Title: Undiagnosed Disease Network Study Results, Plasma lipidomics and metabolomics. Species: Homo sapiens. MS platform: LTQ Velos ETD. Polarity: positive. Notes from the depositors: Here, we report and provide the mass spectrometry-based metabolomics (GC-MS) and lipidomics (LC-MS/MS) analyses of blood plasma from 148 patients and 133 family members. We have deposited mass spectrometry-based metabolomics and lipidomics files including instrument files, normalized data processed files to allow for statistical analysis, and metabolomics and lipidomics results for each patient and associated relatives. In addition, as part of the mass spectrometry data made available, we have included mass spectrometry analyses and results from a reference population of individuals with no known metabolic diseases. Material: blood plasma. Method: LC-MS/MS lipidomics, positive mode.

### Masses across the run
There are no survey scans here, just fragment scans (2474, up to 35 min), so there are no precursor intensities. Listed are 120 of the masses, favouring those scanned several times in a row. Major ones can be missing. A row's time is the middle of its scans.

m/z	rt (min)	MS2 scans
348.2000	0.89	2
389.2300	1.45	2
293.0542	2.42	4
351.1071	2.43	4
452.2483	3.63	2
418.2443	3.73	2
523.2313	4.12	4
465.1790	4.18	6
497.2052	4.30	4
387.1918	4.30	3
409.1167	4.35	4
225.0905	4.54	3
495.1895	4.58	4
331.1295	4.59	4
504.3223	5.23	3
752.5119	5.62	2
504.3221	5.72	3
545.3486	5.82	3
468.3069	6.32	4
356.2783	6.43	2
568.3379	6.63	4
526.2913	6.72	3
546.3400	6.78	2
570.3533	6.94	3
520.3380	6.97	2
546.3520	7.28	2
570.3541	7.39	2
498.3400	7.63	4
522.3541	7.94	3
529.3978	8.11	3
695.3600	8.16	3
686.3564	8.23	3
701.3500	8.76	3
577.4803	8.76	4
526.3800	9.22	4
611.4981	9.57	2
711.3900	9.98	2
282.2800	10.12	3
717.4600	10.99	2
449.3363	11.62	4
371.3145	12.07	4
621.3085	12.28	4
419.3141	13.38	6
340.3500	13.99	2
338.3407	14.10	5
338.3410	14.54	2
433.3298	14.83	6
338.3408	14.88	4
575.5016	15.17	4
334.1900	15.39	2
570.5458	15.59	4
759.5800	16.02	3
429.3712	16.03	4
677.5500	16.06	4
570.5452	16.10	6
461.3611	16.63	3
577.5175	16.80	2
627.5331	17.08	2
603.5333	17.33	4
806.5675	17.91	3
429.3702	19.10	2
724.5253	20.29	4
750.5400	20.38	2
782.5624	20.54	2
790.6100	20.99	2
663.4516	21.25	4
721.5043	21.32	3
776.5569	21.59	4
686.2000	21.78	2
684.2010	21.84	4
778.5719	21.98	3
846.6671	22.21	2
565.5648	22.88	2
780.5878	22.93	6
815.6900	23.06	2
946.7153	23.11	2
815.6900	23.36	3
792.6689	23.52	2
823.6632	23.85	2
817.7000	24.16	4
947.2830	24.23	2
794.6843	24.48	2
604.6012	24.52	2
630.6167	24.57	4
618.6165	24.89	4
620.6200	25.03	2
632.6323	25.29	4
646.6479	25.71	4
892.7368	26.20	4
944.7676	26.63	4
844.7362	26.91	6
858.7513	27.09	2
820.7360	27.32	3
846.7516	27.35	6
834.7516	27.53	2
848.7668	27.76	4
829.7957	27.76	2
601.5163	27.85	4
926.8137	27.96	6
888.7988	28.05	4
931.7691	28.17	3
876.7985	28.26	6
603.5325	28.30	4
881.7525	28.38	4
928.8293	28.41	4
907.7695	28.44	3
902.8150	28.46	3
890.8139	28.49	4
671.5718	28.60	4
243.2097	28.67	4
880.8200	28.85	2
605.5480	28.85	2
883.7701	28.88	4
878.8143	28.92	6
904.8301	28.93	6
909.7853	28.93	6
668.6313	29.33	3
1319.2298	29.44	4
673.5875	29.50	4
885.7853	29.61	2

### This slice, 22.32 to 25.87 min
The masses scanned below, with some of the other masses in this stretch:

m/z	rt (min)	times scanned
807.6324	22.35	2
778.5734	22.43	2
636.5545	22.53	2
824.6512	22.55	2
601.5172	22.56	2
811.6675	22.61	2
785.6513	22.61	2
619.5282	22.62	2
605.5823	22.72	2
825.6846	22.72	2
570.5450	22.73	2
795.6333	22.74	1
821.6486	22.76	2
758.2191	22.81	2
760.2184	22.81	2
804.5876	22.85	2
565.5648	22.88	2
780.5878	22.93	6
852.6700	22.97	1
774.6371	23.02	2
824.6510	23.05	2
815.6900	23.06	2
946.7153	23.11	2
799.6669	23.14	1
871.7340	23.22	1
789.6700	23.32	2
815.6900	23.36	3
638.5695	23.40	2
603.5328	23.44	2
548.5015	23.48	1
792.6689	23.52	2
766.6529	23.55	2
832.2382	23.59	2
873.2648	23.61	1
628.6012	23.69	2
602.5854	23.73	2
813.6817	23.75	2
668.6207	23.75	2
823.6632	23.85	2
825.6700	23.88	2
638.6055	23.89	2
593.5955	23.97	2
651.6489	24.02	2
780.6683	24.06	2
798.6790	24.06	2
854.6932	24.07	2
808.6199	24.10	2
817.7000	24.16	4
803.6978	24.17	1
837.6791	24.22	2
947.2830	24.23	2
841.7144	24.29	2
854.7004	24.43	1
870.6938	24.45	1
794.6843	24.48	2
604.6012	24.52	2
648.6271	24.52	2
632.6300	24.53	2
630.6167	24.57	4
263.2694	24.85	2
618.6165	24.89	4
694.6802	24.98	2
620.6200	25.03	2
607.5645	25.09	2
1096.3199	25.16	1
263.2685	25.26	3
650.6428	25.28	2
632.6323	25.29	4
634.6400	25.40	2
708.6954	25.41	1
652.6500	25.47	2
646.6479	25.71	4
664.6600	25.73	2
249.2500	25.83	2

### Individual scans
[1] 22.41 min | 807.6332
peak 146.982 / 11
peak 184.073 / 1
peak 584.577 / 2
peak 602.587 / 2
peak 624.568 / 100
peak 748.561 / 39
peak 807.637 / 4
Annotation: Neutral losses: C3H9N to 748.561. A weak lead: SM 40:2;O2, C45H89N2O6P, [M+Na]+.

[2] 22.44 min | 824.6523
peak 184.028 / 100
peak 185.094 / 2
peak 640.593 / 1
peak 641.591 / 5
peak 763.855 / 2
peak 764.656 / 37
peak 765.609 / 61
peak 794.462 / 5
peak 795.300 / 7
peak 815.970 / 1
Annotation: Ion formula probably C48H91NO7P+. This scan alone may not settle the call.

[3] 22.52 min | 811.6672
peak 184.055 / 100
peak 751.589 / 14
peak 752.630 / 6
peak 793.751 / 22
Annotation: Ion formula probably C47H92N2O6P+. This scan alone may not settle the call. Some main peaks are unassigned, so the spectrum may be mixed.

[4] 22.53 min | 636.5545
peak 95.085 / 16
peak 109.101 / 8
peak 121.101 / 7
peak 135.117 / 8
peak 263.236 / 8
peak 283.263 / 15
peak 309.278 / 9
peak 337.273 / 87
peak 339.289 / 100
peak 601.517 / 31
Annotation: The fragments point to diacylglycerol: DG 18:1_18:2, C39H70O5, [M+NH4]+.

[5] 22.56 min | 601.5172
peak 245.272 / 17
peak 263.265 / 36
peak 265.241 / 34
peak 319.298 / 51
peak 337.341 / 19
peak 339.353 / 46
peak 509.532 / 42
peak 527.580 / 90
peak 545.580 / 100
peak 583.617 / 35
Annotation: Appears at about the same time as scan 4, and together they fit one molecule, C39H70O5, as [M+NH4]+ there and [M+H-H2O]+ here. The ion is then C39H69O4+.

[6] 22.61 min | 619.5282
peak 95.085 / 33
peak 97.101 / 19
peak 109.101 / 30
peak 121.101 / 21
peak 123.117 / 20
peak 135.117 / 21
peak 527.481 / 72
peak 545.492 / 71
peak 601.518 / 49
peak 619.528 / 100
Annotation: Neutral losses: H2O to 601.518. Likely formula C39H70O5 ([M+H]+, ion C39H71O5+).

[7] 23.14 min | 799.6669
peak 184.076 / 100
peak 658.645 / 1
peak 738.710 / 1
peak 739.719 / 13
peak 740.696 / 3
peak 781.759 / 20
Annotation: [M+H]+ of SM 41:2;O2, C46H91N2O6P.

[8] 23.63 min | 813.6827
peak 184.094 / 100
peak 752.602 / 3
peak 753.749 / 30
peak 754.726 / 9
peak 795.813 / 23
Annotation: The ion is C47H94N2O6P+. This scan alone may not settle the call.

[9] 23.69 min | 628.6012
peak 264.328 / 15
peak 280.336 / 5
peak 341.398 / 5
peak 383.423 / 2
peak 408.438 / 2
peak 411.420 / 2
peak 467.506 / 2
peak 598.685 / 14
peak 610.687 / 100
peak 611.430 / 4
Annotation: Reads as inorganic or metal-containing ion.

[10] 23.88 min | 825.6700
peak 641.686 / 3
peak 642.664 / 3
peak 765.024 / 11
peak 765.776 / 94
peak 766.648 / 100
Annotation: Ion formula probably C46H93N2NaO6P+. The selected precursor is its M+2 isotope peak.

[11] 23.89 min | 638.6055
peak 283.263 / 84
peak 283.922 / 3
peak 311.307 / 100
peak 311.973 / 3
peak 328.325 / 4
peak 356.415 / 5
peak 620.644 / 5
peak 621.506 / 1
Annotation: Ion formula probably C40H80NO4+.

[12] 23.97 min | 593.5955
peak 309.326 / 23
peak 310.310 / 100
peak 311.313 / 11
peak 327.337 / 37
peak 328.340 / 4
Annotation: Assigned product ions: 327.337 C20H43N2O+, 310.310 C20H40NO+, 309.326 C20H41N2+. Likely CCCCCCCCCCCCCCCCCC(=O)NCCNC(=O)CCCCCCCCCCCCCCCCC or a close isomer (C38H76N2O2, [M+H]+).

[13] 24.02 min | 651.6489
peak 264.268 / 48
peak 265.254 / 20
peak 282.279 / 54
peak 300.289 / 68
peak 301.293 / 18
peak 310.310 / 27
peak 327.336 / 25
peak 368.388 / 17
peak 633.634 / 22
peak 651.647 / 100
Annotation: Reads as inorganic or metal-containing ion. This scan alone may not settle the call.

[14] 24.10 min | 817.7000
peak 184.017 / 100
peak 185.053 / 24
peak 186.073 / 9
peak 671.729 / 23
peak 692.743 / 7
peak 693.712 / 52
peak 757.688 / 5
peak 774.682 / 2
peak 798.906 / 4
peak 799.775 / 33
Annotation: Ion formula probably C47H96N2O6P+. The selected precursor is its M+2 isotope peak.

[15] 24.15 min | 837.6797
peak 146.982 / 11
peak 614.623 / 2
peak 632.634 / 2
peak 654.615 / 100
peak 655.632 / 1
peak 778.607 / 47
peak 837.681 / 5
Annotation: Neutral losses: C3H9N to 778.607. Likely the lipid SM 42:1;O2 (C47H95N2O6P, [M+Na]+).

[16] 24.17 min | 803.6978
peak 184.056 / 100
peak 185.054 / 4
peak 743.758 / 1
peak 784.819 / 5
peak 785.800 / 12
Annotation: The ion is C46H96N2O6P+. This scan alone may not settle the call. Some main peaks are unassigned, so the spectrum may be mixed.

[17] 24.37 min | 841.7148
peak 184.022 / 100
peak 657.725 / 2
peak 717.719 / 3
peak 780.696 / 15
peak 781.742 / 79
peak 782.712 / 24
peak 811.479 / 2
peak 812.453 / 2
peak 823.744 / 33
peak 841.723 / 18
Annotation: Ion formula probably C49H98N2O6P+. This scan alone may not settle the call.

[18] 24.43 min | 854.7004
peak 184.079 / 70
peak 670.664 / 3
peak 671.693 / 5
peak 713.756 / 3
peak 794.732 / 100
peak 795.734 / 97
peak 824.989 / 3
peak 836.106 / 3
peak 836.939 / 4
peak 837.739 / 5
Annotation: Ion formula probably C50H97NO7P+. This scan alone may not settle the call.

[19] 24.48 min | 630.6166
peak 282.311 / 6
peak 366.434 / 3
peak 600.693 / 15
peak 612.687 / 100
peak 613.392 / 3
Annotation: Reads as inorganic or metal-containing ion.

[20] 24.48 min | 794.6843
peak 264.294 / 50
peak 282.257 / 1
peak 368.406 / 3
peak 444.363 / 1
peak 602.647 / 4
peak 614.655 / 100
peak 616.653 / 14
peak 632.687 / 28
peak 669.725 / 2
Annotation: Ion formula probably C48H92NO7+. This scan alone may not settle the call.

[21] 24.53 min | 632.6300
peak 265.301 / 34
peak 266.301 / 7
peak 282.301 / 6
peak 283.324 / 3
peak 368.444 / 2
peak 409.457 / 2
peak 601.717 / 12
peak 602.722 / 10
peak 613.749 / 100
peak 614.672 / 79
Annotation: Reads as inorganic or metal-containing ion.

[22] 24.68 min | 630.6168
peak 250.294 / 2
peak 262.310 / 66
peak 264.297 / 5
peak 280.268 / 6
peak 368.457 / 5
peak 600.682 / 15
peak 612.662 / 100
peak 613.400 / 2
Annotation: The ion is C42H80NO2+. This scan alone may not settle the call. Some main peaks are unassigned, so the spectrum may be mixed.

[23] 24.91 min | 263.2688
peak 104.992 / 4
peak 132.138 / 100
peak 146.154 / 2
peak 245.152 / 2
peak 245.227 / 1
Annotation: Ion formula probably C14H35N2O2+.

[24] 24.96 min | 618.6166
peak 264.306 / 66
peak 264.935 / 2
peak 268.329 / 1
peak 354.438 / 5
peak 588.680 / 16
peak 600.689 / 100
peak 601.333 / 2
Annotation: Reads as inorganic or metal-containing ion.

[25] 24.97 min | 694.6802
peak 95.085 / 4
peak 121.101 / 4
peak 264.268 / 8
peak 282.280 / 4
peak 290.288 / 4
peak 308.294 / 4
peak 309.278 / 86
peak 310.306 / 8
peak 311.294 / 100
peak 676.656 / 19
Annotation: Ranked ion formulas (unconfirmed): C43H88N3O3+ 0.38. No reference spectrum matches.

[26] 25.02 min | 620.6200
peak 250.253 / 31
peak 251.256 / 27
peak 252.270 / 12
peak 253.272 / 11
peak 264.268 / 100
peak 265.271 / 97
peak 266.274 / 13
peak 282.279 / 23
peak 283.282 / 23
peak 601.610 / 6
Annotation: Ion formula probably C41H80NO2+. The selected precursor is its M+2 isotope peak.

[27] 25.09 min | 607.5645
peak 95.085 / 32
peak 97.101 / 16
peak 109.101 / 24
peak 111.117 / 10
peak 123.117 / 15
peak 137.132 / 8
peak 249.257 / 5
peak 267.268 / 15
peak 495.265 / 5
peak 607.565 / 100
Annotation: The ion is C39H75O4+.

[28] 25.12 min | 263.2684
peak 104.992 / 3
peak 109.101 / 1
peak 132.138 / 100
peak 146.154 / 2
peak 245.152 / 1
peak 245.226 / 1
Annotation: Ion formula probably C14H35N2O2+.

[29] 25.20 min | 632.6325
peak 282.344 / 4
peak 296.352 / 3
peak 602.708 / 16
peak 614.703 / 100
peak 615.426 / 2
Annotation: Ion formula probably C42H82NO2+. This scan alone may not settle the call. Some main peaks are unassigned, so the spectrum may be mixed.

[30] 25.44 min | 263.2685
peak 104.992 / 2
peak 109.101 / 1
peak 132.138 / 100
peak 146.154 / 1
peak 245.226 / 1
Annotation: Ion formula probably C14H35N2O2+.

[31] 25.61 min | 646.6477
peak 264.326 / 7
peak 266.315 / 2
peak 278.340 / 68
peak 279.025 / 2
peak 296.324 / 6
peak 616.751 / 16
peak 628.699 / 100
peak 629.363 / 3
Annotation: The ion is C43H84NO2+. This scan alone may not settle the call. Some main peaks are unassigned, so the spectrum may be mixed.

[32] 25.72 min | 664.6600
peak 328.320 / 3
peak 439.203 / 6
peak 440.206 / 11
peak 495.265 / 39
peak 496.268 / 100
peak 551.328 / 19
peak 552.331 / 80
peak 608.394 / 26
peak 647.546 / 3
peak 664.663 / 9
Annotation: Ion formula probably C43H86NO3+. Some main peaks are unassigned, so the spectrum may be mixed.

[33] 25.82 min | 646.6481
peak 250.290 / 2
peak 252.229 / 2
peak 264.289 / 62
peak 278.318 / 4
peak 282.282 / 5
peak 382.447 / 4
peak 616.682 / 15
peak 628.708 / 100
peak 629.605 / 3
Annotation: The ion is C43H84NO2+. This scan alone may not settle the call. Some main peaks are unassigned, so the spectrum may be mixed.

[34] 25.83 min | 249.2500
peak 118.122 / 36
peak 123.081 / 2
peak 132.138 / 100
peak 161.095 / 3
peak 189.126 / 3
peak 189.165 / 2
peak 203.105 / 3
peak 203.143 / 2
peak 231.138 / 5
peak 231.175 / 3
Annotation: No confident formula. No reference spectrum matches.

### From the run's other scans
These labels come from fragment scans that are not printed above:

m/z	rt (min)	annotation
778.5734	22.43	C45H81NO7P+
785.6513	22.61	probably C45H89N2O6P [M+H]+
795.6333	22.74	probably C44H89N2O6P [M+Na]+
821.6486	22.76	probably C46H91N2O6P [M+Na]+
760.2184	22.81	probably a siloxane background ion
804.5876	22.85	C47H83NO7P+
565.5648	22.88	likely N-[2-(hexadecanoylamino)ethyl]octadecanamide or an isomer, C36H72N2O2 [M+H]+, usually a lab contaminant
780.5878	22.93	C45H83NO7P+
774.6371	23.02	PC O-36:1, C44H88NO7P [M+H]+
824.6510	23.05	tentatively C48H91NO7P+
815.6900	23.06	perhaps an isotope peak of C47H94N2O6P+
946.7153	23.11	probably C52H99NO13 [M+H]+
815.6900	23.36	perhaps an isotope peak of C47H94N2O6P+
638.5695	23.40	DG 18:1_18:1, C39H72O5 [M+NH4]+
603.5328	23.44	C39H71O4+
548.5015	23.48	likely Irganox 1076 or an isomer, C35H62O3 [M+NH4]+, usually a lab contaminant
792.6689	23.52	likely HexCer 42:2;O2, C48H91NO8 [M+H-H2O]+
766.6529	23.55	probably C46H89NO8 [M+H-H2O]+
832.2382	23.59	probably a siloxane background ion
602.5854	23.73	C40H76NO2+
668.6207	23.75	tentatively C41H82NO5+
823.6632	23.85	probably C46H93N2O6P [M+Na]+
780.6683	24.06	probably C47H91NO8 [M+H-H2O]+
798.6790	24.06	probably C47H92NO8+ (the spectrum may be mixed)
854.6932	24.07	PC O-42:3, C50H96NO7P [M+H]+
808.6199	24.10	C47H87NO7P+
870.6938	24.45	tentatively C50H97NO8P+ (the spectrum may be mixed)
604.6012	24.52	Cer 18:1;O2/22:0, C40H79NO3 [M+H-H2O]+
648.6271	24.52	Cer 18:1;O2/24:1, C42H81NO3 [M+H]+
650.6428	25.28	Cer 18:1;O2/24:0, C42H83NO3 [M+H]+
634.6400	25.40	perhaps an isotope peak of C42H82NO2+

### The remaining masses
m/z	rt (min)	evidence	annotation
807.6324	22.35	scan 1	tentatively SM 40:2;O2, C45H89N2O6P [M+Na]+
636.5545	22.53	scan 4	DG 18:1_18:2, C39H70O5 [M+NH4]+
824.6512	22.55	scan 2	tentatively C48H91NO7P+
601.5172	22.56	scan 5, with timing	probably [M+H-H2O]+ of the molecule that gives 636.5545 (DG 18:1_18:2)
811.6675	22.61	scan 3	tentatively C47H92N2O6P+ (the spectrum may be mixed)
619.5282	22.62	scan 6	probably C39H70O5 [M+H]+
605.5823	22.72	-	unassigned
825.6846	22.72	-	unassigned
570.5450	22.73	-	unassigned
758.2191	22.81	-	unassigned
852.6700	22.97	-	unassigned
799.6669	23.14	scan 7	SM 41:2;O2, C46H91N2O6P [M+H]+
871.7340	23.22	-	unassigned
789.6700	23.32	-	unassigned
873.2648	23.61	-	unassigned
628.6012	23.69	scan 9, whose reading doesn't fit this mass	unassigned
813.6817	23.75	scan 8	probably C47H94N2O6P+
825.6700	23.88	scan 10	perhaps an isotope peak of C46H93N2NaO6P+
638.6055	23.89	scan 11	tentatively C40H80NO4+
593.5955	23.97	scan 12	likely CCCCCCCCCCCCCCCCCC(=O)NCCNC(=O)CCCCCCCCCCCCCCCCC or an isomer, C38H76N2O2 [M+H]+, usually a lab contaminant
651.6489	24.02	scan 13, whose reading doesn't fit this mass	unassigned
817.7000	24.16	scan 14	perhaps an isotope peak of C47H96N2O6P+
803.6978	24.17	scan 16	probably C46H96N2O6P+ (the spectrum may be mixed)
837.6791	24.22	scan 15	likely SM 42:1;O2, C47H95N2O6P [M+Na]+
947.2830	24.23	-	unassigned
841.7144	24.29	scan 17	tentatively C49H98N2O6P+
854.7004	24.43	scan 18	tentatively C50H97NO7P+
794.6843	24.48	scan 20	tentatively C48H92NO7+
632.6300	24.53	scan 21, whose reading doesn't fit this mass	unassigned
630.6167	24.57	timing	probably [M+H-H2O]+ of the molecule that gives 648.6271 (Cer 18:1;O2/24:1)
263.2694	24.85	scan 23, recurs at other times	tentatively C14H35N2O2+ (perhaps background, or a peak's tail)
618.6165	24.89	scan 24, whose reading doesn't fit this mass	unassigned
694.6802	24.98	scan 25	unassigned
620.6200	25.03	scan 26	perhaps an isotope peak of C41H80NO2+
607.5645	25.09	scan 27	C39H75O4+
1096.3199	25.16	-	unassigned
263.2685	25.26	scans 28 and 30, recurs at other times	tentatively C14H35N2O2+ (perhaps background, or a peak's tail)
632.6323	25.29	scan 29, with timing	probably [M+H-H2O]+ of the molecule that gives 650.6428 (Cer 18:1;O2/24:0)
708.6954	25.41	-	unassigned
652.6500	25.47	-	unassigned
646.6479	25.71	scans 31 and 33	probably C43H84NO2+ (the spectrum may be mixed)
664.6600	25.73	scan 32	tentatively C43H86NO3+ (the spectrum may be mixed)
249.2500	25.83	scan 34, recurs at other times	unassigned (perhaps background, or a peak's tail)

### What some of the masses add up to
- At 22.53 min, 2 masses probably come from one molecule, DG 18:1_18:2 (C39H70O5): 636.5545 [M+NH4]+ and 601.5172 [M+H-H2O]+.
- At 24.52 min, 2 masses probably come from one molecule, Cer 18:1;O2/24:1 (C42H81NO3): 648.6271 [M+H]+ and 630.6167 [M+H-H2O]+.
- At 25.28 min, 2 masses probably come from one molecule, Cer 18:1;O2/24:0 (C42H83NO3): 650.6428 [M+H]+ and 632.6323 [M+H-H2O]+.